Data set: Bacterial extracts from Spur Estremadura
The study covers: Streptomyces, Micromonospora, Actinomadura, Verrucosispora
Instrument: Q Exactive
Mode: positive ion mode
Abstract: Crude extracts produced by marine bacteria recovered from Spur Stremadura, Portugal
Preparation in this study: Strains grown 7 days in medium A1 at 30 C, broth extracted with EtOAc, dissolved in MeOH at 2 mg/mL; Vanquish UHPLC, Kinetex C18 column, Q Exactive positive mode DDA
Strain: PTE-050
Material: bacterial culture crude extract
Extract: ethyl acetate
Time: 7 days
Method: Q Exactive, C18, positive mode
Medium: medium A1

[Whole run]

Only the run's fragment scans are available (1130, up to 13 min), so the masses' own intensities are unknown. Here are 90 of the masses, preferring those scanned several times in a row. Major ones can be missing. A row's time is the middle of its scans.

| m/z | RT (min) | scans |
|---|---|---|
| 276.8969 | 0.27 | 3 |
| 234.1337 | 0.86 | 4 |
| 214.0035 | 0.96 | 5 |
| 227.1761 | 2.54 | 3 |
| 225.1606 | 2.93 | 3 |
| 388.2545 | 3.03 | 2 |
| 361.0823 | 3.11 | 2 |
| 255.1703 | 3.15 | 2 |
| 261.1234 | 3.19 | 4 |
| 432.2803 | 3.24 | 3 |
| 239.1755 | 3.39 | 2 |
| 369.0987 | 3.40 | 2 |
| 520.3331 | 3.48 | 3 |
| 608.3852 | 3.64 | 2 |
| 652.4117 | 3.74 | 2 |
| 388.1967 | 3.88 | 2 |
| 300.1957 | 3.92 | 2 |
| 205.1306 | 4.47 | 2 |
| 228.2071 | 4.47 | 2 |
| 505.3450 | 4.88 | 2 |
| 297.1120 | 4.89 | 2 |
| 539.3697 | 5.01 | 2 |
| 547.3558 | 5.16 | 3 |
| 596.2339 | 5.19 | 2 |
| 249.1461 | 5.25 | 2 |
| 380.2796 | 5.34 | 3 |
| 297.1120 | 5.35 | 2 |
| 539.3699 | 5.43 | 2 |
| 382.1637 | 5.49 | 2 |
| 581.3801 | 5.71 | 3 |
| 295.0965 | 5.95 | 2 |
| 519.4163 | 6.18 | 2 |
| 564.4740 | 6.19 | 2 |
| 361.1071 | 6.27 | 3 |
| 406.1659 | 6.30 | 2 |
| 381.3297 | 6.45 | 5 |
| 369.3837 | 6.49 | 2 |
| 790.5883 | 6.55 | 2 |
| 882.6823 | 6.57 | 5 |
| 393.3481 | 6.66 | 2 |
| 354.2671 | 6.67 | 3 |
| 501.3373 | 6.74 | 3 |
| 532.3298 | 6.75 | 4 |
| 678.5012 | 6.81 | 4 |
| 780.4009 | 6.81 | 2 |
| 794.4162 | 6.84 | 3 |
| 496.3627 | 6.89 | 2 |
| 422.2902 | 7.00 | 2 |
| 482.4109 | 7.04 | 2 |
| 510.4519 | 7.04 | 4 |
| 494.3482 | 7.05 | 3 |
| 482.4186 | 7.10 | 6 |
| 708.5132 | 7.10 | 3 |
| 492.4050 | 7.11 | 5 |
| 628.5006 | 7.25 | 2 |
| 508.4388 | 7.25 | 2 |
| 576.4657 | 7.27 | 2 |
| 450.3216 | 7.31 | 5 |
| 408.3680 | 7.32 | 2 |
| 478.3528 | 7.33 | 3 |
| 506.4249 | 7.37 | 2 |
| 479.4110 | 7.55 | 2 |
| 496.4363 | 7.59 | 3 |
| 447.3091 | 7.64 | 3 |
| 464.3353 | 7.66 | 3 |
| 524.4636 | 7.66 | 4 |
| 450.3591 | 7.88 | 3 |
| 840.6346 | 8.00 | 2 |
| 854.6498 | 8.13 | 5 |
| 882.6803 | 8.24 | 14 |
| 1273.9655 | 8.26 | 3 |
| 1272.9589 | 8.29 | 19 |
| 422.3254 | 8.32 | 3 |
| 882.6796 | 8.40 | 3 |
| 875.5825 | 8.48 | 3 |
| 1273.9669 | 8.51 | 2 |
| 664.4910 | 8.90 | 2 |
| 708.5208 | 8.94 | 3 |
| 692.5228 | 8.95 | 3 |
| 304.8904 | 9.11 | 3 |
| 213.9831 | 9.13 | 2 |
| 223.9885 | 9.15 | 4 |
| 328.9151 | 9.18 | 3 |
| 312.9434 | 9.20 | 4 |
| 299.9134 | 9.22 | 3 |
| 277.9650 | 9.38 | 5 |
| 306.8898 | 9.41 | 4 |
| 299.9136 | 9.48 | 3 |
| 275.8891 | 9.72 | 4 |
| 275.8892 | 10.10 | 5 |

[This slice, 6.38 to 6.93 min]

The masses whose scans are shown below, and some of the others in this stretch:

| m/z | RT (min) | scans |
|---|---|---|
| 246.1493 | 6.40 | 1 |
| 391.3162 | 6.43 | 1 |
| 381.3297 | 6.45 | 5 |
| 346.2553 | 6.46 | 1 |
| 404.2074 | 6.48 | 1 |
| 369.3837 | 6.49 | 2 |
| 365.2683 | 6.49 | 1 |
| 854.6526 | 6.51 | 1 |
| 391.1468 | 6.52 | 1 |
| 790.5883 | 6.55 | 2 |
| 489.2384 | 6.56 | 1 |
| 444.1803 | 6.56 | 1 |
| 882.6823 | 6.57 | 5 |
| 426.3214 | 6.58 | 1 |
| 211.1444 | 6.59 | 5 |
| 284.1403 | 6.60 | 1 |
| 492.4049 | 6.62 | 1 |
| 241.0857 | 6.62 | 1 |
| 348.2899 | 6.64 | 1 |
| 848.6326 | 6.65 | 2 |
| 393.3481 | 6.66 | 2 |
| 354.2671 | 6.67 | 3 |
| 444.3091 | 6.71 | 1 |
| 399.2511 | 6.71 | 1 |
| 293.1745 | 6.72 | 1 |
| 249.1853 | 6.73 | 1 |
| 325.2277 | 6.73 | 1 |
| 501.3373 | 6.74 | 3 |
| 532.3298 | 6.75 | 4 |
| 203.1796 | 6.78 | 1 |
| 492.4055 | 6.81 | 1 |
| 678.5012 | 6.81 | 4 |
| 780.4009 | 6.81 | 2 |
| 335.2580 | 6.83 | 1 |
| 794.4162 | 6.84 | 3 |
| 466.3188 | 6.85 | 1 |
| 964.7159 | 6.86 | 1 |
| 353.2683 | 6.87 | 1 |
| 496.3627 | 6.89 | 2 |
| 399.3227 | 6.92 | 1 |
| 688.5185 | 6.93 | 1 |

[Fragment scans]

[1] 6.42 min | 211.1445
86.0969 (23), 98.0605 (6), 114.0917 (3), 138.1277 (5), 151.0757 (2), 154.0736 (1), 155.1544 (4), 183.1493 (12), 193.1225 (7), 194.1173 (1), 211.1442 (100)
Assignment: The ion is C11H19N2O2+. Likely class: Carboxylic acids and derivatives.
Assigned peaks: 211.1442 precursor; 194.1173 C11H16NO2+ loss of NH3; 183.1493 C10H19N2O+ loss of CO; 155.1544 C9H19N2+ loss of C2O2; 151.0757 C9H11O2+ loss of C2H8N2; 138.1277 C9H16N+ loss of C2H3NO2; 114.0917 C6H12NO+ loss of C5H7NO; 98.0605 C5H8NO+; 86.0969 C5H12N+

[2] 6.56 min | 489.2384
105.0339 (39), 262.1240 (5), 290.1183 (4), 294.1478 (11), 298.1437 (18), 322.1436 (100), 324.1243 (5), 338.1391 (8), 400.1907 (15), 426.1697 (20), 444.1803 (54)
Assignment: Best ion formula, uncertain: C29H33N2O5+.
Structure candidates for C29H32N2O5 [M+H]+, most likely first: COc1cc2c(cc1OC)-c1c(OC)c(OC)c(CNC(=O)c3ccccc3)c3c1C(C2)N(C)CC3 0.18; none of these 0.82
Assigned peaks: 444.1803 C27H26NO5+ loss of C2H7N; 426.1697 C27H24NO4+; 400.1907 C26H26NO3+ loss of C3H7NO2; 338.1391 C20H20NO4+; 324.1243 C19H18NO4+; 322.1436 C20H20NO3+; 298.1437 C18H20NO3+; 290.1183 C19H16NO2+; 262.1240 C18H16NO+; 105.0339 C7H5O+

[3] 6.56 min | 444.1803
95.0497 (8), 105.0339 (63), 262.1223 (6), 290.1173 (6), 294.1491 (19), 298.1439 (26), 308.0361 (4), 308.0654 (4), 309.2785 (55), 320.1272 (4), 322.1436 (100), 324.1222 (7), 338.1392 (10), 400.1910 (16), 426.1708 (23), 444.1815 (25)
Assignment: Best ion formula, uncertain: C27H26NO5+.
Assigned peaks: 444.1815 precursor; 426.1708 C27H24NO4+ loss of H2O; 400.1910 C26H26NO3+ loss of CO2; 338.1392 C20H20NO4+; 322.1436 C20H20NO3+; 298.1439 C18H20NO3+; 294.1491 C19H20NO2+; 290.1173 C19H16NO2+; 262.1223 C18H16NO+; 105.0339 C7H5O+; 95.0497 C6H7O+

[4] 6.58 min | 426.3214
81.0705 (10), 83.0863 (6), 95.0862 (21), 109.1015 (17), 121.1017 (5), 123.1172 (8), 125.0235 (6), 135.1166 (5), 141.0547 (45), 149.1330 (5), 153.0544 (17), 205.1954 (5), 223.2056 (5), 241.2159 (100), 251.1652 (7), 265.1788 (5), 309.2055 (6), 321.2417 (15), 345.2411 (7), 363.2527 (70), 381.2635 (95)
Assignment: The ion is C24H44NO5+.
Assigned peaks: 381.2635 C22H37O5+ loss of C2H7N; 363.2527 C22H35O4+; 321.2417 C20H33O3+; 309.2055 C18H29O4+; 251.1652 C15H23O3+; 241.2159 C15H29O2+; 223.2056 C15H27O+; 205.1954 C15H25+; 153.0544 C8H9O3+; 149.1330 C11H17+; 141.0547 C7H9O3+; 135.1166 C10H15+; 125.0235 C6H5O3+; 123.1172 C9H15+; 121.1017 C9H13+; 109.1015 C8H13+; 95.0862 C7H11+; 83.0863 C6H11+; 81.0705 C6H9+

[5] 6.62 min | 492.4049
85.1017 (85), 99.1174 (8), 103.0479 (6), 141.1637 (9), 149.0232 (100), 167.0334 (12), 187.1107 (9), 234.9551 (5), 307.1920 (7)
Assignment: Likely formula C30H50O4 ([M+NH4]+, ion C30H54NO4+). Likely class: Benzene and substituted derivatives.
Structure candidates for C30H50O4 [M+NH4]+, most likely first: Diundecyl phthalate, CCCCCCCCCCCOC(=O)c1ccccc1C(=O)OCCCCCCCCCCC 0.04; bis(9-methyldecyl) benzene-1,4-dicarboxylate, CC(C)CCCCCCCCOC(=O)c1ccc(C(=O)OCCCCCCCCC(C)C)cc1 0.03; CCCCCCCCCCCCOC(=O)c1ccc(C(=O)OCCCCCCCCCC)cc1 (in silico) 0.03; none of these 0.90
Assigned peaks: 307.1920 C18H27O4+; 167.0334 C8H7O4+; 149.0232 C8H5O3+; 141.1637 C10H21+; 99.1174 C7H15+; 85.1017 C6H13+

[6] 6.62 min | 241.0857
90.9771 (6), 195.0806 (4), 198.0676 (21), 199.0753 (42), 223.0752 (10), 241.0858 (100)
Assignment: Likely formula C15H12O3 ([M+H]+, ion C15H13O3+).
Assigned peaks: 241.0858 precursor; 223.0752 C15H11O2+ loss of H2O; 199.0753 C13H11O2+ loss of C2H2O; 198.0676 C13H10O2+•; 195.0806 C14H11O+ loss of CH2O2

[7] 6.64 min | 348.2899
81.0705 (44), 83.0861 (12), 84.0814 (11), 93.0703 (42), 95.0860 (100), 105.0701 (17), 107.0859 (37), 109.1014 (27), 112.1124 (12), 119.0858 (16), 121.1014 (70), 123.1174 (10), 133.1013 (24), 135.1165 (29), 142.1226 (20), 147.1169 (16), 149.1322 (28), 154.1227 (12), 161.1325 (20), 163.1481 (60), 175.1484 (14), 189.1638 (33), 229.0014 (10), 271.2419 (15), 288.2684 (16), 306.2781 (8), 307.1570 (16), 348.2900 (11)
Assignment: The ion is C22H38NO2+.
Assigned peaks: 348.2900 precursor; 288.2684 C20H34N+ loss of C2H4O2; 271.2419 C20H31+ loss of C2H7NO2; 189.1638 C14H21+; 175.1484 C13H19+; 163.1481 C12H19+; 161.1325 C12H17+; 154.1227 C9H16NO+; 149.1322 C11H17+; 147.1169 C11H15+; 142.1226 C8H16NO+; 135.1165 C10H15+; 133.1013 C10H13+; 123.1174 C9H15+; 121.1014 C9H13+; 119.0858 C9H11+; 112.1124 C7H14N+; 109.1014 C8H13+; 107.0859 C8H11+; 105.0701 C8H9+; 95.0860 C7H11+; 93.0703 C7H9+; 84.0814 C5H10N+; 83.0861 C6H11+; 81.0705 C6H9+

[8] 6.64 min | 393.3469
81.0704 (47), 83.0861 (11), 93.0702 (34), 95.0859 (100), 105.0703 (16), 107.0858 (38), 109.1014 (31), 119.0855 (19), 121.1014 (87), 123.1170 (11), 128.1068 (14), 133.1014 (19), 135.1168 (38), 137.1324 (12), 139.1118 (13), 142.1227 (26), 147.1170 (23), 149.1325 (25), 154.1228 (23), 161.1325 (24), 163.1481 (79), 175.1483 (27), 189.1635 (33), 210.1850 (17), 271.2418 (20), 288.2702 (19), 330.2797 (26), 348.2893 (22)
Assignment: Losses from the precursor: C2H7N to 348.2893. Candidate ion formulas, none certain: C24H45N2O2+ 0.54. If C24H45N2O2+: fragment formulas: 348.2893 C22H38NO2+, 330.2797 C22H36NO+, 210.1850 C13H24NO+, 189.1635 C14H21+, 175.1483 C13H19+, 163.1481 C12H19+, 161.1325 C12H17+, 154.1228 C9H16NO+, 149.1325 C11H17+, 147.1170 C11H15+, 142.1227 C8H16NO+, 139.1118 C9H15O+, 137.1324 C10H17+, 135.1168 C10H15+, 133.1014 C10H13+, 128.1068 C7H14NO+, 123.1170 C9H15+, 121.1014 C9H13+, 119.0855 C9H11+, 109.1014 C8H13+, 107.0858 C8H11+, 105.0703 C8H9+, 95.0859 C7H11+, 93.0702 C7H9+, 83.0861 C6H11+, 81.0704 C6H9+. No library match.

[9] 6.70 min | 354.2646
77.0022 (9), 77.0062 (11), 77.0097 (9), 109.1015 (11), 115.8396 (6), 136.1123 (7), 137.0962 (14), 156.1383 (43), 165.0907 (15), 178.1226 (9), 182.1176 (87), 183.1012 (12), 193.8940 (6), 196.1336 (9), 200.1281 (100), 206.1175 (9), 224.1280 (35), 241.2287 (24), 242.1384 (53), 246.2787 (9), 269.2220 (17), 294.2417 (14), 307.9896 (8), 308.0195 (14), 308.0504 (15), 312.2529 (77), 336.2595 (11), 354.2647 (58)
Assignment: The ion is C20H36NO4+.
Assigned peaks: 354.2647 precursor; 312.2529 C18H34NO3+ loss of C2H2O; 242.1384 C12H20NO4+; 224.1280 C12H18NO3+; 200.1281 C10H18NO3+; 196.1336 C11H18NO2+; 183.1012 C10H15O3+; 182.1176 C10H16NO2+; 178.1226 C11H16NO+; 165.0907 C10H13O2+; 156.1383 C9H18NO+; 137.0962 C9H13O+; 136.1123 C9H14N+; 109.1015 C8H13+

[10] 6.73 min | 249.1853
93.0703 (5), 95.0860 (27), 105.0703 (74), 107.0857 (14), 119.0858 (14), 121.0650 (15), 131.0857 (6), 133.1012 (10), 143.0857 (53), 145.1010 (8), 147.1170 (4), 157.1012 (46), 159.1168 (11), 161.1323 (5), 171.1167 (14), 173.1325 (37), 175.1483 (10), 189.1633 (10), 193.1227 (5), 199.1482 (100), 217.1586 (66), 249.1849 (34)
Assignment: The ion is C16H25O2+.
Assigned peaks: 249.1849 precursor; 217.1586 C15H21O+ loss of CH4O; 199.1482 C15H19+; 193.1227 C12H17O2+ loss of C4H8; 189.1633 C14H21+ loss of C2H4O2; 175.1483 C13H19+ loss of C3H6O2; 173.1325 C13H17+ loss of C3H8O2; 171.1167 C13H15+; 161.1323 C12H17+ loss of C4H8O2; 159.1168 C12H15+ loss of C4H10O2; 147.1170 C11H15+; 145.1010 C11H13+; 133.1012 C10H13+; 131.0857 C10H11+; 121.0650 C8H9O+; 119.0858 C9H11+; 107.0857 C8H11+; 105.0703 C8H9+; 95.0860 C7H11+; 93.0703 C7H9+

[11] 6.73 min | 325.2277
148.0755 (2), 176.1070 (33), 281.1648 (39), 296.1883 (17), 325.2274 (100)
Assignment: The ion is C21H29N2O+. Likely class: Benzene and substituted derivatives.
Assigned peaks: 325.2274 precursor; 296.1883 C19H24N2O+•; 281.1648 C18H21N2O+ loss of C3H8; 176.1070 C11H14NO+; 148.0755 C9H10NO+

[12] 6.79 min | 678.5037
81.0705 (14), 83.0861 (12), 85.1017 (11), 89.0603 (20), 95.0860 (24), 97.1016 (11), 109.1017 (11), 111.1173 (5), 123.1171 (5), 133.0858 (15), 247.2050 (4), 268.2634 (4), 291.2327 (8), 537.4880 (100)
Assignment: The ion is C36H73NO8P+. Likely class: Glycerophospholipids.
Assigned peaks: 537.4880 C34H65O4+; 291.2327 C19H31O2+; 268.2634 C17H34NO+; 123.1171 C9H15+; 111.1173 C8H15+; 109.1017 C8H13+; 97.1016 C7H13+; 95.0860 C7H11+; 85.1017 C6H13+; 83.0861 C6H11+; 81.0705 C6H9+

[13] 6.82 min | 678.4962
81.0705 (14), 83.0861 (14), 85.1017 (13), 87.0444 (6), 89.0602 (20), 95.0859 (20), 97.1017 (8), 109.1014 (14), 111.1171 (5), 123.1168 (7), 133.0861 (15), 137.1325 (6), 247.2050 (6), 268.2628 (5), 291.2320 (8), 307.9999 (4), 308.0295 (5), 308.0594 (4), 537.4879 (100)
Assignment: Low-mass fragments fit 137.1325 C10H17+, 133.0861 C6H13O3+, 123.1168 C9H15+, 111.1171 C8H15+, 109.1014 C8H13+, 97.1017 C7H13+, 95.0859 C7H11+, 89.0602 C4H9O2+, 87.0444 C4H7O2+, 85.1017 C6H13+, 83.0861 C6H11+, 81.0705 C6H9+. Commonly read as 133.0861 (polyethylene glycol unit), 89.0602 (polyethylene glycol unit), though other structures fit. Candidate ion formulas, none certain: C36H72NO8S+ 0.17. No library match.

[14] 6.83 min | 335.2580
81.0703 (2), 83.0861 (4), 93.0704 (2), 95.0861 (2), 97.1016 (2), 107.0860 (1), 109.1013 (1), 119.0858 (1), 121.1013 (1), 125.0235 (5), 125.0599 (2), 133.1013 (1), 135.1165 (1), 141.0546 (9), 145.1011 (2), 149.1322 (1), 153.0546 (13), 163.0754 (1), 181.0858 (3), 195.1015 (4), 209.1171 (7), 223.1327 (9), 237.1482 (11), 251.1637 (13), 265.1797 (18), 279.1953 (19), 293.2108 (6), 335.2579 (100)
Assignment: The ion is C21H35O3+.
Assigned peaks: 335.2579 precursor; 293.2108 C18H29O3+ loss of C3H6; 279.1953 C17H27O3+ loss of C4H8; 265.1797 C16H25O3+ loss of C5H10; 251.1637 C15H23O3+ loss of C6H12; 237.1482 C14H21O3+ loss of C7H14; 223.1327 C13H19O3+; 209.1171 C12H17O3+; 195.1015 C11H15O3+; 181.0858 C10H13O3+; 163.0754 C10H11O2+; 153.0546 C8H9O3+; 149.1322 C11H17+; 145.1011 C11H13+; 141.0546 C7H9O3+; 135.1165 C10H15+; 133.1013 C10H13+; 125.0599 C7H9O2+; 125.0235 C6H5O3+; 121.1013 C9H13+; 119.0858 C9H11+; 109.1013 C8H13+; 107.0860 C8H11+; 97.1016 C7H13+; 95.0861 C7H11+; 93.0704 C7H9+; 83.0861 C6H11+; 81.0703 C6H9+

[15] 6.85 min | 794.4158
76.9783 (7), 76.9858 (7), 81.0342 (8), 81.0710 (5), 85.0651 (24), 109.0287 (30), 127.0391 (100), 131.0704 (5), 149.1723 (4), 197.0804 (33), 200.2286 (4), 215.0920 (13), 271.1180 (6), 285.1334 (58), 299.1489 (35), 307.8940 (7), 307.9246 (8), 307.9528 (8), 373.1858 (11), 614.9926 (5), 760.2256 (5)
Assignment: Likely formula C37H60O17 ([M+NH4]+, ion C37H64NO17+). A better scan would help confirm this.
Assigned peaks: 373.1858 C18H29O8+; 299.1489 C15H23O6+; 285.1334 C14H21O6+; 271.1180 C13H19O6+; 215.0920 C10H15O5+; 197.0804 C10H13O4+; 131.0704 C6H11O3+; 127.0391 C6H7O3+; 109.0287 C6H5O2+; 85.0651 C5H9O+; 81.0342 C5H5O+

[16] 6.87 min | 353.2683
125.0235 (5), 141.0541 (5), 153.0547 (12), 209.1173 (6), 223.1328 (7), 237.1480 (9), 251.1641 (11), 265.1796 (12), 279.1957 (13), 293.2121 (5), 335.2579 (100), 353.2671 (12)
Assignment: Likely formula C21H36O4 ([M+H]+, ion C21H37O4+).
Assigned peaks: 353.2671 precursor; 335.2579 C21H35O3+ loss of H2O; 293.2121 C18H29O3+ loss of C3H8O; 279.1957 C17H27O3+ loss of C4H10O; 265.1796 C16H25O3+ loss of C5H12O; 251.1641 C15H23O3+; 237.1480 C14H21O3+; 223.1328 C13H19O3+; 209.1173 C12H17O3+; 153.0547 C8H9O3+; 141.0541 C7H9O3+; 125.0235 C6H5O3+

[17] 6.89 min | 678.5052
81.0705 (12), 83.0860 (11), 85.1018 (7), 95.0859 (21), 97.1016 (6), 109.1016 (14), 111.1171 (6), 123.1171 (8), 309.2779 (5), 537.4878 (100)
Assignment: phosphatidylethanolamine; PE 31:0; C36H72NO8P; [M+H]+.
Assigned peaks: 537.4878 C34H65O4+; 123.1171 C9H15+; 111.1171 C8H15+; 109.1016 C8H13+; 97.1016 C7H13+; 95.0859 C7H11+; 85.1018 C6H13+; 83.0860 C6H11+; 81.0705 C6H9+

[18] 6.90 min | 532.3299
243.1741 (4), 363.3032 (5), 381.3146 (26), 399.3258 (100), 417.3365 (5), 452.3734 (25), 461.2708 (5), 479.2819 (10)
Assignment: The ion is C27H50NO7S+.

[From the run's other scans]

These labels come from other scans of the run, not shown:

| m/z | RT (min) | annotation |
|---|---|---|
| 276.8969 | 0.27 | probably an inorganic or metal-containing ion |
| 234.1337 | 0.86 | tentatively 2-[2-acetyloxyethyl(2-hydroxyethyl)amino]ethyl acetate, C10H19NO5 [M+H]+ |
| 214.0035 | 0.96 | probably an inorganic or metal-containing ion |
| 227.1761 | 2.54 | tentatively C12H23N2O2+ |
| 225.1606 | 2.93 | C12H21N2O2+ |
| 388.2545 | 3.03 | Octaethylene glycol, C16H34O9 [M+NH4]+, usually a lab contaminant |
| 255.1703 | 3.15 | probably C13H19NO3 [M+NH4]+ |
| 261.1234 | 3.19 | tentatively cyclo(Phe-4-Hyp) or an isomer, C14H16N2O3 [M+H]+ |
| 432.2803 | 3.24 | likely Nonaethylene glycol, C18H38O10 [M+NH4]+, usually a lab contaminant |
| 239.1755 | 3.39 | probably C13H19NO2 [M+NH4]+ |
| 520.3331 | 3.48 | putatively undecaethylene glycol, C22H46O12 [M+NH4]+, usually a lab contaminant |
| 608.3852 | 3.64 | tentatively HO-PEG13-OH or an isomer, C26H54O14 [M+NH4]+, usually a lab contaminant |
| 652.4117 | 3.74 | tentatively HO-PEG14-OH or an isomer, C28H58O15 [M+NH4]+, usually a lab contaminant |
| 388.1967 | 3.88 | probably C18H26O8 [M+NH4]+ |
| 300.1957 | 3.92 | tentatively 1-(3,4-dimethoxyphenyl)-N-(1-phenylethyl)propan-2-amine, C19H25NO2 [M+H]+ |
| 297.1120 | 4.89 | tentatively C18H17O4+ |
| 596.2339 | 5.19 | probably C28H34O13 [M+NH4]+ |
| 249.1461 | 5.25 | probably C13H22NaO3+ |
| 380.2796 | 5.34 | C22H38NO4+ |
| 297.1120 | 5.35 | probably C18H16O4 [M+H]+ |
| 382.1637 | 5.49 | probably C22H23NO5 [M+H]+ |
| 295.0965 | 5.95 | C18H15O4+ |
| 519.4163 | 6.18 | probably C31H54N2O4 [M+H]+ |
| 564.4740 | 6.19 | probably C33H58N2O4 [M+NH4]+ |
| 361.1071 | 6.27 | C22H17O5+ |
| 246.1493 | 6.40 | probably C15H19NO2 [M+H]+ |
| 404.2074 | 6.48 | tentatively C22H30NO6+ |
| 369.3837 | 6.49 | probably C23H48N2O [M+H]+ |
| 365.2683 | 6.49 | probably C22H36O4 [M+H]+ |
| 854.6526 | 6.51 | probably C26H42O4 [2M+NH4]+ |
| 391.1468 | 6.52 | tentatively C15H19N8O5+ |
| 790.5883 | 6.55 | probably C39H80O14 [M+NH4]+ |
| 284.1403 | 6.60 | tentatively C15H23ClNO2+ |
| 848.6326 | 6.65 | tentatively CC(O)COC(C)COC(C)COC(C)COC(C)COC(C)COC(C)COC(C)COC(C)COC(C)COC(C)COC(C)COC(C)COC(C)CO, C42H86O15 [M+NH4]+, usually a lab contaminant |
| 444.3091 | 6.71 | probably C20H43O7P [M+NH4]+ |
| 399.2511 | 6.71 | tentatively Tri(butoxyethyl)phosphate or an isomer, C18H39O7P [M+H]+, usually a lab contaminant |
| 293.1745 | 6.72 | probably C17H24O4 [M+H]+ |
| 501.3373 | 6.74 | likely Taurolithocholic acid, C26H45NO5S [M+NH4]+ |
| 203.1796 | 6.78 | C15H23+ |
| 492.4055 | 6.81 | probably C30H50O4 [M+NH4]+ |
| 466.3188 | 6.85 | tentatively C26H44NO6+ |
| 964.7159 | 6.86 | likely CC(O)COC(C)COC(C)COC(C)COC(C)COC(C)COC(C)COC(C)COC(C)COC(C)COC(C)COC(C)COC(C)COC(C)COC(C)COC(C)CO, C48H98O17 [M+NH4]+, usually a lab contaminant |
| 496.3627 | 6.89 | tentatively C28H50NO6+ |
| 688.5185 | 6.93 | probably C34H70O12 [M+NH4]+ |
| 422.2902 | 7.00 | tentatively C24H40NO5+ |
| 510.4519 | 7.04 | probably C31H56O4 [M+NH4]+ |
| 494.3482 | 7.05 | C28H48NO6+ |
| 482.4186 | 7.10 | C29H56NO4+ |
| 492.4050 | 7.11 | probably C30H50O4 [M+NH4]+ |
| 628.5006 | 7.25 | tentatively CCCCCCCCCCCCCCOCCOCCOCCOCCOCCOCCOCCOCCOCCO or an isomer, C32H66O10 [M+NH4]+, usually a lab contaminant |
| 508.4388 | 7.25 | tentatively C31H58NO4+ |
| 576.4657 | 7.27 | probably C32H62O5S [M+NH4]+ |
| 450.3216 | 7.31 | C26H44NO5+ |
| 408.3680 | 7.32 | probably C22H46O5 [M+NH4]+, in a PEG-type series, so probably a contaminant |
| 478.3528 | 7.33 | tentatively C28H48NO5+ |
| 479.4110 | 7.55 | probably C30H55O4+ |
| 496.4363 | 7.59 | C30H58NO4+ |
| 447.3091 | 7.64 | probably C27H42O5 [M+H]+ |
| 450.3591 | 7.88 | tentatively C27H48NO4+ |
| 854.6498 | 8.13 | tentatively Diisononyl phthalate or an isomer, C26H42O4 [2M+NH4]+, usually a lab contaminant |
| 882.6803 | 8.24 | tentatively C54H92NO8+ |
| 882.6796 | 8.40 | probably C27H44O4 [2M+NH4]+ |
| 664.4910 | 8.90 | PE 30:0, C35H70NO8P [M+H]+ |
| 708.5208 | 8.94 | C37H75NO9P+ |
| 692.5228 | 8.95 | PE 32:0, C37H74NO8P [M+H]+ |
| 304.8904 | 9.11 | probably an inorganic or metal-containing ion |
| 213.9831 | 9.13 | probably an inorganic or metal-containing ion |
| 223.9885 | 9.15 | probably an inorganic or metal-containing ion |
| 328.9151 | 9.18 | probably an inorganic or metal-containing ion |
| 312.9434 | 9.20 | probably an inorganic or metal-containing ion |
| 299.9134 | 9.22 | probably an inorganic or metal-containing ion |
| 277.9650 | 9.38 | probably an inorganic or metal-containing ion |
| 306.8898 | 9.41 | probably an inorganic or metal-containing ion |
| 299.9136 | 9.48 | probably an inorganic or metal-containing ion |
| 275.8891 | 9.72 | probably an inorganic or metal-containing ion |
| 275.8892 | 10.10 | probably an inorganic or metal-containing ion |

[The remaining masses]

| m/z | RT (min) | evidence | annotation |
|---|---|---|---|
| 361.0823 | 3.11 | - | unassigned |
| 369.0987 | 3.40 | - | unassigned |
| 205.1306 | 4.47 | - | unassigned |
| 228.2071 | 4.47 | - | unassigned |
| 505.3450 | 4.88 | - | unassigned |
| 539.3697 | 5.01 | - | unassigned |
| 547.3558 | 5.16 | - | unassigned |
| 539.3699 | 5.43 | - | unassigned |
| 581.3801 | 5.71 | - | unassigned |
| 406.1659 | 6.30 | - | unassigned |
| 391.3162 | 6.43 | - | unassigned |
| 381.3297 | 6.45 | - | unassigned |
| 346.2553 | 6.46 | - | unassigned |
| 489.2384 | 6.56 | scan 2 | tentatively C29H33N2O5+ |
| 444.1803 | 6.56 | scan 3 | tentatively C27H26NO5+ |
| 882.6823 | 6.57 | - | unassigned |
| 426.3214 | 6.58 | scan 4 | C24H44NO5+ |
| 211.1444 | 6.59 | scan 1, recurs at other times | C11H19N2O2+ (perhaps background, or a peak's tail) |
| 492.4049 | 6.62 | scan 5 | probably C30H50O4 [M+NH4]+ |
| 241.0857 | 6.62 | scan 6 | probably C15H12O3 [M+H]+ |
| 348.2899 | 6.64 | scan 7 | C22H38NO2+ |
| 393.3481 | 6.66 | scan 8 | unassigned |
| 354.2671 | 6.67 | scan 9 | C20H36NO4+ |
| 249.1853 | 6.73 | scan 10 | C16H25O2+ |
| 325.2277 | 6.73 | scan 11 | C21H29N2O+ |
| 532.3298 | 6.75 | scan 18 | probably C27H50NO7S+ |
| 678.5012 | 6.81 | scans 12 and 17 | PE 31:0, C36H72NO8P [M+H]+ |
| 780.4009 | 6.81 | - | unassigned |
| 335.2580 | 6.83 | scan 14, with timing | probably [M+H-H2O]+ of the molecule that gives 353.2683 (C21H36O4) |
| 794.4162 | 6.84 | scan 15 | probably C37H60O17 [M+NH4]+ |
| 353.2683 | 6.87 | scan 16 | probably C21H36O4 [M+H]+ |
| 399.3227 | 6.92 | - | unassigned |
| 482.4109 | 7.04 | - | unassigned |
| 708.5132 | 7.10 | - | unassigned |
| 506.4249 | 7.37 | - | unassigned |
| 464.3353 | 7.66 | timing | probably [M+NH4]+ of the molecule that gives 447.3091 (C27H42O5) |
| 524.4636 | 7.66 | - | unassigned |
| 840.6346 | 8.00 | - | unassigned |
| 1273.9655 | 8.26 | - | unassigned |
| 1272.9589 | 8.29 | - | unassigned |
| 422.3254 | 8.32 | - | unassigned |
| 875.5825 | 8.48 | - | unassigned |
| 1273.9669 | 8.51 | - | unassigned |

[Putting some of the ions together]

- At 6.87 min, 2 masses probably come from one molecule, C21H36O4: 353.2683 [M+H]+ and 335.2580 [M+H-H2O]+.
- At 7.64 min, 2 masses probably come from one molecule, C27H42O5: 447.3091 [M+H]+ and 464.3353 [M+NH4]+.